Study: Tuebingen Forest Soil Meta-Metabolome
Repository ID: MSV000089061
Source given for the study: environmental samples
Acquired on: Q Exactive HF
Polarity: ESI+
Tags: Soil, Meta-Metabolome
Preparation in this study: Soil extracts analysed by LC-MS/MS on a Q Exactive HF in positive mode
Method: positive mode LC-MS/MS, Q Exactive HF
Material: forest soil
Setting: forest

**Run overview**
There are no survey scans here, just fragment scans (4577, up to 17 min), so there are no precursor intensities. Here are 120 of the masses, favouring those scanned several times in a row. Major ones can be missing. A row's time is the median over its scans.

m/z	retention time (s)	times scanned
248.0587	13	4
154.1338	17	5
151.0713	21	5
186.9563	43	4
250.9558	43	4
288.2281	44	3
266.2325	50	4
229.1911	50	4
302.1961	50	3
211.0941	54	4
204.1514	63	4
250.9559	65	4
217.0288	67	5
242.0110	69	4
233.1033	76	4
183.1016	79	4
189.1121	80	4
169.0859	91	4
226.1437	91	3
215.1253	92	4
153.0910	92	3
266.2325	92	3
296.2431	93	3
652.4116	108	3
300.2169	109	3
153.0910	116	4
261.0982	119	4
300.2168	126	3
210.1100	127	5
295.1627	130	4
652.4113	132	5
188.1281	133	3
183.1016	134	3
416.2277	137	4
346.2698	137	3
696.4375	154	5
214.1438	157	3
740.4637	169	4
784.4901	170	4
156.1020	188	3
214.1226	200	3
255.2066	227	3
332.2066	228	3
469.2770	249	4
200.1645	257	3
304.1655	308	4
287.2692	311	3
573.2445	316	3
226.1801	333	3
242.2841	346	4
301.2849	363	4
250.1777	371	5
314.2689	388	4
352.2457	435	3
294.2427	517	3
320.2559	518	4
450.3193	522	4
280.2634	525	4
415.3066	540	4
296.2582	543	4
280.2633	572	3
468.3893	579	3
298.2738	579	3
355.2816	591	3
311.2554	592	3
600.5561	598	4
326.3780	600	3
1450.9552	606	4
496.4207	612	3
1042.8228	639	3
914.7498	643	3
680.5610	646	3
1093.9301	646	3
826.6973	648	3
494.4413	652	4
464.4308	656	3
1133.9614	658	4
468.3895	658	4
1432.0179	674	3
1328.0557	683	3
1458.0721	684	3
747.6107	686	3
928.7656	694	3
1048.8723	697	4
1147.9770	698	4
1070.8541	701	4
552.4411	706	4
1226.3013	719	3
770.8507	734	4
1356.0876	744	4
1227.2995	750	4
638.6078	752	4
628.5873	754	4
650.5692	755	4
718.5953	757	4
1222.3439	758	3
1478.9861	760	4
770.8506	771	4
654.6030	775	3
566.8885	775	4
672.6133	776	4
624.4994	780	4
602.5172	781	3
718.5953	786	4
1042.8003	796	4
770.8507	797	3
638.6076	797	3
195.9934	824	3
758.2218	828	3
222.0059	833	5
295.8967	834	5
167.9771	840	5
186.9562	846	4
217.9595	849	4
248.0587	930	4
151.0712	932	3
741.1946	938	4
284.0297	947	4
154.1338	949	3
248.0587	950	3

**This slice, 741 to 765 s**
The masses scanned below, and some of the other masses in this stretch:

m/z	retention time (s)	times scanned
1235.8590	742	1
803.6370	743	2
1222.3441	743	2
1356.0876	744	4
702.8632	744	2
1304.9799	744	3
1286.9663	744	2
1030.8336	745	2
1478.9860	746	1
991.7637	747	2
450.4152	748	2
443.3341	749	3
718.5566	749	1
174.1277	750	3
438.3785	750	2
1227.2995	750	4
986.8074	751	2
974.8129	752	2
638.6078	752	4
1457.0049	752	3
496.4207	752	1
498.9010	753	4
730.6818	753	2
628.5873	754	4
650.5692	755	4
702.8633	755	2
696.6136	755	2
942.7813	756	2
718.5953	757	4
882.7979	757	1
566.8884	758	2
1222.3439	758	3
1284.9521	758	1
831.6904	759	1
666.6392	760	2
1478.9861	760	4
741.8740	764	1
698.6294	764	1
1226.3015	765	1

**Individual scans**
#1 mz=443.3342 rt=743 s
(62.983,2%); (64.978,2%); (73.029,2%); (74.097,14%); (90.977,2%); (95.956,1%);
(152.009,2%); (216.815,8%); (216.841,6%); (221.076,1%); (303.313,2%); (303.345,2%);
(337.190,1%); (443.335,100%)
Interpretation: Tentative composition C23H48NaO6+. This scan alone may not settle the call.

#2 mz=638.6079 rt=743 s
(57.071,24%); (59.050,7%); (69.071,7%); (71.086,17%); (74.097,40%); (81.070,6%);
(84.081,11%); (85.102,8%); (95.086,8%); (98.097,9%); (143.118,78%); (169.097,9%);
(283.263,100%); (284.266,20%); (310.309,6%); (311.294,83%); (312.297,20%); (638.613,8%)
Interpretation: Tentative composition C40H80NO4+.

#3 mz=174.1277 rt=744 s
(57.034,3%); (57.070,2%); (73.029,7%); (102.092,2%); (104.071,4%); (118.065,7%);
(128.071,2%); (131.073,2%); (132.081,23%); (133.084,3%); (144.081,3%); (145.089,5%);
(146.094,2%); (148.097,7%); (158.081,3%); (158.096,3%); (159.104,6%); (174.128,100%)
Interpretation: Likely formula C12H15N ([M+H]+, ion C12H16N+). This scan alone may not settle the call. Confidence 0.87.
Assigned peaks: 174.128 = C12H16N+ precursor; 159.104 = C11H13N+•; 158.096 = C11H12N+ (loss of CH4); 145.089 = C10H11N+•; 144.081 = C10H10N+ (loss of C2H6); 132.081 = C9H10N+ (loss of C3H6); 118.065 = C8H8N+ (loss of C4H8); 57.070 = C4H9+
Possible structures for C12H15N [M+H]+ (probability): 2,2,4-Trimethyl-1,2-dihydroquinoline, CC1=CC(C)(C)Nc2ccccc21 35%; not listed 65%

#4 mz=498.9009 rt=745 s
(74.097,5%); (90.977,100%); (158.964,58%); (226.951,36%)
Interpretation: Likely salt cluster ion. Confidence 0.96.

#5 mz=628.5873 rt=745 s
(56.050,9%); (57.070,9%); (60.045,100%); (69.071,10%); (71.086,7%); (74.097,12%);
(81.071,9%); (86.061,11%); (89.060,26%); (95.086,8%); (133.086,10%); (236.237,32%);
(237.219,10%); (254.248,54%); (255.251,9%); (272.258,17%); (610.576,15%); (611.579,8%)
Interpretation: Likely the lipid Cer 38:0;O4 (C38H77NO5, [M+H]+). Confidence 0.90.
Assigned peaks: 236.237 = C16H30N+; 95.086 = C7H11+; 86.061 = C4H8NO+; 81.071 = C6H9+; 74.097 = C4H12N+; 71.086 = C5H11+; 69.071 = C5H9+; 60.045 = C2H6NO+; 57.070 = C4H9+; 56.050 = C3H6N+

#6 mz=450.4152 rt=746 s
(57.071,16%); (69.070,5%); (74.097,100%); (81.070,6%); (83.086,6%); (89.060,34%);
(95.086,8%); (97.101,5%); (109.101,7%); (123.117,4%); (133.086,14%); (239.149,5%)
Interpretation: Tentative composition C25H56NO5+. Confidence 0.66.
Assigned peaks: 123.117 = C9H15+; 109.101 = C8H13+; 97.101 = C7H13+; 95.086 = C7H11+; 83.086 = C6H11+; 81.070 = C6H9+; 69.070 = C5H9+; 57.071 = C4H9+

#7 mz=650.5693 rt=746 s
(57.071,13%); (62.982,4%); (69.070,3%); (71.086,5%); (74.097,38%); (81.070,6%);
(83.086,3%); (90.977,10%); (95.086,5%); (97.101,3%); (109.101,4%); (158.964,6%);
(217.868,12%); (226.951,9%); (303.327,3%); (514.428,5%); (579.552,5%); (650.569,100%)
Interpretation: Comes out with scan 5, and the two masses fit one molecule, C38H77NO5, as [M+H]+ there and [M+Na]+ here. Likely the lipid Cer 38:0;O4 (C38H77NO5, [M+Na]+). This ion alone may not settle the call. Confidence 0.84.
Assigned peaks: 650.569 = C38H77NNaO5+ precursor; 109.101 = C8H13+; 97.101 = C7H13+; 95.086 = C7H11+; 83.086 = C6H11+; 81.070 = C6H9+; 74.097 = C4H12N+; 71.086 = C5H11+; 69.070 = C5H9+; 57.071 = C4H9+

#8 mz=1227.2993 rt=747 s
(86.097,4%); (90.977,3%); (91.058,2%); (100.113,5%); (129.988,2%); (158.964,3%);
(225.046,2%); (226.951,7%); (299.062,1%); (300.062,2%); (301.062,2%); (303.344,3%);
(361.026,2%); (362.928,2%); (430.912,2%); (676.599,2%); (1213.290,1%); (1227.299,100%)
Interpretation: Small ions: 100.113 C6H14N+, 86.097 C5H12N+.

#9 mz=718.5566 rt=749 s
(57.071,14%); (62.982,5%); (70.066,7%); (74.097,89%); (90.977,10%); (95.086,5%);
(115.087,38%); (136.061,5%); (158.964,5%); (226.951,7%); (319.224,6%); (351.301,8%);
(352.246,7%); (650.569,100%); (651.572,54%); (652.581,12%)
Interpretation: Small ions: 115.087 C5H11N2O+, 74.097 C4H12N+, 70.066 C4H8N+.

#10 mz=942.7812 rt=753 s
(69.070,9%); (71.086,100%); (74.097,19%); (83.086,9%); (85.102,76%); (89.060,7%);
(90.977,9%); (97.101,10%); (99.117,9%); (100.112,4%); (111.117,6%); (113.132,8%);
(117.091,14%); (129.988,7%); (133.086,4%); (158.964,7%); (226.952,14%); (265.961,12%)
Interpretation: Small ions: 113.132 C8H17+, 111.117 C8H15+, 99.117 C7H15+, 97.101 C7H13+, 89.060 C4H9O2+, 85.102 C6H13+, 83.086 C6H11+, 74.097 C4H12N+, 71.086 C5H11+, 69.070 C5H9+.

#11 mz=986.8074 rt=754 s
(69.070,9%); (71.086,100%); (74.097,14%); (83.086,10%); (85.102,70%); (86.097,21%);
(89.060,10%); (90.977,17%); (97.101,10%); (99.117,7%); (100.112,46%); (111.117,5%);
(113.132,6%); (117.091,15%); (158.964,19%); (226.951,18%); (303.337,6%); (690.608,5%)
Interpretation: Small ions: 117.091 C6H13O2+, 113.132 C8H17+, 111.117 C8H15+, 100.112 C6H14N+, 99.117 C7H15+, 97.101 C7H13+, 89.060 C4H9O2+, 86.097 C5H12N+, 85.102 C6H13+, 83.086 C6H11+, 74.097 C4H12N+, 71.086 C5H11+, 69.070 C5H9+.

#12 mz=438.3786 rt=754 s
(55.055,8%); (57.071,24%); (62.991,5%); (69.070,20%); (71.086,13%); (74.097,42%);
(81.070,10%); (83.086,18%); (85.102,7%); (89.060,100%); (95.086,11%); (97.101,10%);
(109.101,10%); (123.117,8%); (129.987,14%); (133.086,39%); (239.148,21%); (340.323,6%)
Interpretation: Ion formula C23H52NO6+; adduct and structure open. This scan alone may not settle the call. Confidence 0.95.
Assigned peaks: 340.323 = C21H42NO2+; 123.117 = C9H15+; 109.101 = C8H13+; 97.101 = C7H13+; 95.086 = C7H11+; 85.102 = C6H13+; 83.086 = C6H11+; 81.070 = C6H9+; 71.086 = C5H11+; 69.070 = C5H9+; 57.071 = C4H9+; 55.055 = C4H7+

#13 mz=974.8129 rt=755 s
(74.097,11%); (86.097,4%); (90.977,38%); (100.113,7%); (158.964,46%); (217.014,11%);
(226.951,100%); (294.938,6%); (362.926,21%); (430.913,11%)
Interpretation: Likely salt cluster ion. Confidence 0.88.

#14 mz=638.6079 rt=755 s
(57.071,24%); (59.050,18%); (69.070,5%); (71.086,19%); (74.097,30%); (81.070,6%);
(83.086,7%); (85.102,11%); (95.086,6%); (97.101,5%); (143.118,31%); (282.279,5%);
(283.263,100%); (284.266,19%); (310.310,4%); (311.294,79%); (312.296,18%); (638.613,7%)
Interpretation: Ion formula C40H80NO4+; adduct and structure open.

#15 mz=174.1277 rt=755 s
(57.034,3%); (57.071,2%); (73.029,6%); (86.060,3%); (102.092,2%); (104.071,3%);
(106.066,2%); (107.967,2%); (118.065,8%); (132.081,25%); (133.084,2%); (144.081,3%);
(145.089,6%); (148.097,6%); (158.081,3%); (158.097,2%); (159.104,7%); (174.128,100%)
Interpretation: Likely formula C12H15N ([M+H]+, ion C12H16N+). This scan alone may not settle the call. Confidence 0.88.
Assigned peaks: 174.128 = C12H16N+ precursor; 159.104 = C11H13N+•; 158.097 = C11H12N+ (loss of CH4); 145.089 = C10H11N+•; 144.081 = C10H10N+ (loss of C2H6); 132.081 = C9H10N+ (loss of C3H6); 118.065 = C8H8N+ (loss of C4H8); 106.066 = C7H8N+ (loss of C5H8); 57.071 = C4H9+
Possible structures for C12H15N [M+H]+ (probability): 2,2,4-Trimethyl-1,2-dihydroquinoline, CC1=CC(C)(C)Nc2ccccc21 39%; not listed 61%

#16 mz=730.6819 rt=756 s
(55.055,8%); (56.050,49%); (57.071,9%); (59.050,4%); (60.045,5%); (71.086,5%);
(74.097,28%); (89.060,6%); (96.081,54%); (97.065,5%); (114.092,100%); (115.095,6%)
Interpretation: Small ions: 114.092 C6H12NO+, 97.065 C6H9O+, 96.081 C6H10N+, 89.060 C4H9O2+, 74.097 C4H12N+, 57.071 C4H9+.

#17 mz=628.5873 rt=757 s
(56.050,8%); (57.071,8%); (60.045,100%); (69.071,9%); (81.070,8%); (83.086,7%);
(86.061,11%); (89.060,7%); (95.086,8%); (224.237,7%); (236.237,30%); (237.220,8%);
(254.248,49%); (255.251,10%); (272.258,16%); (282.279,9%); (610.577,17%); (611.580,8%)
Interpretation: Likely the lipid Cer 38:0;O4 (C38H77NO5, [M+H]+). Confidence 0.90.
Assigned peaks: 282.279 = C18H36NO+; 254.248 = C16H32NO+; 236.237 = C16H30N+; 224.237 = C15H30N+; 95.086 = C7H11+; 86.061 = C4H8NO+; 83.086 = C6H11+; 81.070 = C6H9+; 69.071 = C5H9+; 60.045 = C2H6NO+; 57.071 = C4H9+; 56.050 = C3H6N+

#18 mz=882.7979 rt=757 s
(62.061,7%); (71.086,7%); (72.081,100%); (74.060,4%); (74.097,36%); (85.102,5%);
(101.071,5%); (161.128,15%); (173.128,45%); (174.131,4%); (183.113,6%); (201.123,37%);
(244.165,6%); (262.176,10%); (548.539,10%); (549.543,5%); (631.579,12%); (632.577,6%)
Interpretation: Small ions: 101.071 C4H9N2O+, 74.097 C4H12N+, 72.081 C4H10N+, 71.086 C5H11+.

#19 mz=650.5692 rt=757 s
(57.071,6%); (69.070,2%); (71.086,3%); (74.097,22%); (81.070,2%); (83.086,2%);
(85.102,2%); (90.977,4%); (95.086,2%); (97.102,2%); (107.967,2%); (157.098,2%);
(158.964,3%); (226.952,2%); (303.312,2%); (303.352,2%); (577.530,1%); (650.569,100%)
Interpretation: This mass peaks at the same time as that of scan 5, and together they fit one molecule, C38H77NO5, as [M+H]+ there and [M+Na]+ here. Likely the lipid Cer 38:0;O4 (C38H77NO5, [M+Na]+). This ion alone may not settle the call. Confidence 0.84.
Assigned peaks: 650.569 = C38H77NNaO5+ precursor; 97.102 = C7H13+; 95.086 = C7H11+; 85.102 = C6H13+; 83.086 = C6H11+; 81.070 = C6H9+; 74.097 = C4H12N+; 71.086 = C5H11+; 69.070 = C5H9+; 57.071 = C4H9+

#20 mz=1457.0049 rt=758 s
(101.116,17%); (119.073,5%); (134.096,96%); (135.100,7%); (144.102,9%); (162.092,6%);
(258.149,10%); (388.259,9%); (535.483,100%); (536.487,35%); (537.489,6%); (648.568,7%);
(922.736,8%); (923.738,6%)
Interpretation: Small ions: 162.092 C10H12NO+, 134.096 C9H12N+.

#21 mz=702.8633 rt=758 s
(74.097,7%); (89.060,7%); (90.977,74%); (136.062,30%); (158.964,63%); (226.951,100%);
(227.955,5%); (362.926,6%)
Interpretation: Small ions: 136.062 C5H6N5+, 89.060 C4H9O2+, 74.097 C4H12N+.

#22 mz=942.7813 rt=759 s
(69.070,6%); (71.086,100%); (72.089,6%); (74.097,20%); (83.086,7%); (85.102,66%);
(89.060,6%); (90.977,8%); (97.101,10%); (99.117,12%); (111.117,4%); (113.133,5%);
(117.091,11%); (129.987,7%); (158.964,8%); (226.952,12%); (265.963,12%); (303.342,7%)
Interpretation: Small ions: 117.091 C6H13O2+, 113.133 C8H17+, 99.117 C7H15+, 97.101 C7H13+, 89.060 C4H9O2+, 85.102 C6H13+, 83.086 C6H11+, 74.097 C4H12N+, 71.086 C5H11+, 69.070 C5H9+.

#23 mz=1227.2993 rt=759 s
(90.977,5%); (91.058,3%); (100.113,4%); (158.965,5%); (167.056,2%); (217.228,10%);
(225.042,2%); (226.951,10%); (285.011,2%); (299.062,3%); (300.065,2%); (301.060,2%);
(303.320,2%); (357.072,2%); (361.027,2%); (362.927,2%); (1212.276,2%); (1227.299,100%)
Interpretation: Small ions: 100.113 C6H14N+.

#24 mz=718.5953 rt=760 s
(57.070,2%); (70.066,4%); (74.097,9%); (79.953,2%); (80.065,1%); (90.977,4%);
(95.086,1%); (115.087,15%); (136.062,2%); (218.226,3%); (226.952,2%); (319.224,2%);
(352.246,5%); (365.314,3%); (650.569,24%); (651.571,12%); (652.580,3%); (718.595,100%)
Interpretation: Tentative composition C42H81NNaO6+. This ion alone may not settle the call.

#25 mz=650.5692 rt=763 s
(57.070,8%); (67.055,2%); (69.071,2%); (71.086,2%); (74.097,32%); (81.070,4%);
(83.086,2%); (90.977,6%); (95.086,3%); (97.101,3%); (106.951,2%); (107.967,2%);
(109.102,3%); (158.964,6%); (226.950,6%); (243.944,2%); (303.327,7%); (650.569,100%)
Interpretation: This mass peaks at the same time as that of scan 5, and the two masses fit one molecule, C38H77NO5, as [M+H]+ there and [M+Na]+ here. Likely the lipid Cer 38:0;O4 (C38H77NO5, [M+Na]+). This ion alone may not settle the call. Confidence 0.84.
Assigned peaks: 650.569 = C38H77NNaO5+ precursor; 109.102 = C8H13+; 97.101 = C7H13+; 95.086 = C7H11+; 83.086 = C6H11+; 81.070 = C6H9+; 74.097 = C4H12N+; 71.086 = C5H11+; 69.071 = C5H9+; 67.055 = C5H7+; 57.070 = C4H9+

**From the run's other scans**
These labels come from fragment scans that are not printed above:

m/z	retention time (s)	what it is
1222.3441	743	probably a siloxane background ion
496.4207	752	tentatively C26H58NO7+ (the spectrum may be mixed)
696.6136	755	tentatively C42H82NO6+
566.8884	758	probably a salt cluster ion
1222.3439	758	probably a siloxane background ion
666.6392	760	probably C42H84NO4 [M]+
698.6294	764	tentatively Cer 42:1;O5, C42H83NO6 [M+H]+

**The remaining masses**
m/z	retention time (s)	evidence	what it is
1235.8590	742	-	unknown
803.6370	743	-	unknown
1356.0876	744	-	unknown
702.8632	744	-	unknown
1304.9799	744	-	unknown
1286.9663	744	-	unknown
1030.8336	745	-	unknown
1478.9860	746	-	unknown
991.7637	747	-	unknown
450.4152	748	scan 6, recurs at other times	tentatively C25H56NO5+ (perhaps background, or a peak's tail)
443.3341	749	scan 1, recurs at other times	tentatively C23H48NaO6+ (perhaps background, or a peak's tail)
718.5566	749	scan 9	unknown
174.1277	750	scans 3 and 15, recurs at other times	probably C12H15N [M+H]+ (perhaps background, or a peak's tail)
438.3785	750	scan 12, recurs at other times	probably C23H52NO6+ (perhaps background, or a peak's tail)
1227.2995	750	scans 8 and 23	unknown
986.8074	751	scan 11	unknown
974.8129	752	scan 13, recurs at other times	probably a salt cluster ion (perhaps background, or a peak's tail)
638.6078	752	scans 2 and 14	tentatively C40H80NO4+
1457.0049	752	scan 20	unknown
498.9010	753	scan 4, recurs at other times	probably a salt cluster ion (perhaps background, or a peak's tail)
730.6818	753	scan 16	unknown
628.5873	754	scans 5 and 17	likely Cer 38:0;O4, C38H77NO5 [M+H]+
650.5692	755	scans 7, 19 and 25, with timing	probably [M+Na]+ of the molecule that gives 628.5873 (likely Cer 38:0;O4)
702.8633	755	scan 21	unknown
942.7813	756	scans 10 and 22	unknown
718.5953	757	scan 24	tentatively C42H81NNaO6+
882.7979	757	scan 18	unknown
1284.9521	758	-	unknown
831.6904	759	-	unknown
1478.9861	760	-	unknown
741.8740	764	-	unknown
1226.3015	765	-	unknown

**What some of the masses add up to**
- At 754 s, 2 masses probably come from one molecule, likely Cer 38:0;O4 (C38H77NO5): 628.5873 [M+H]+ and 650.5692 [M+Na]+.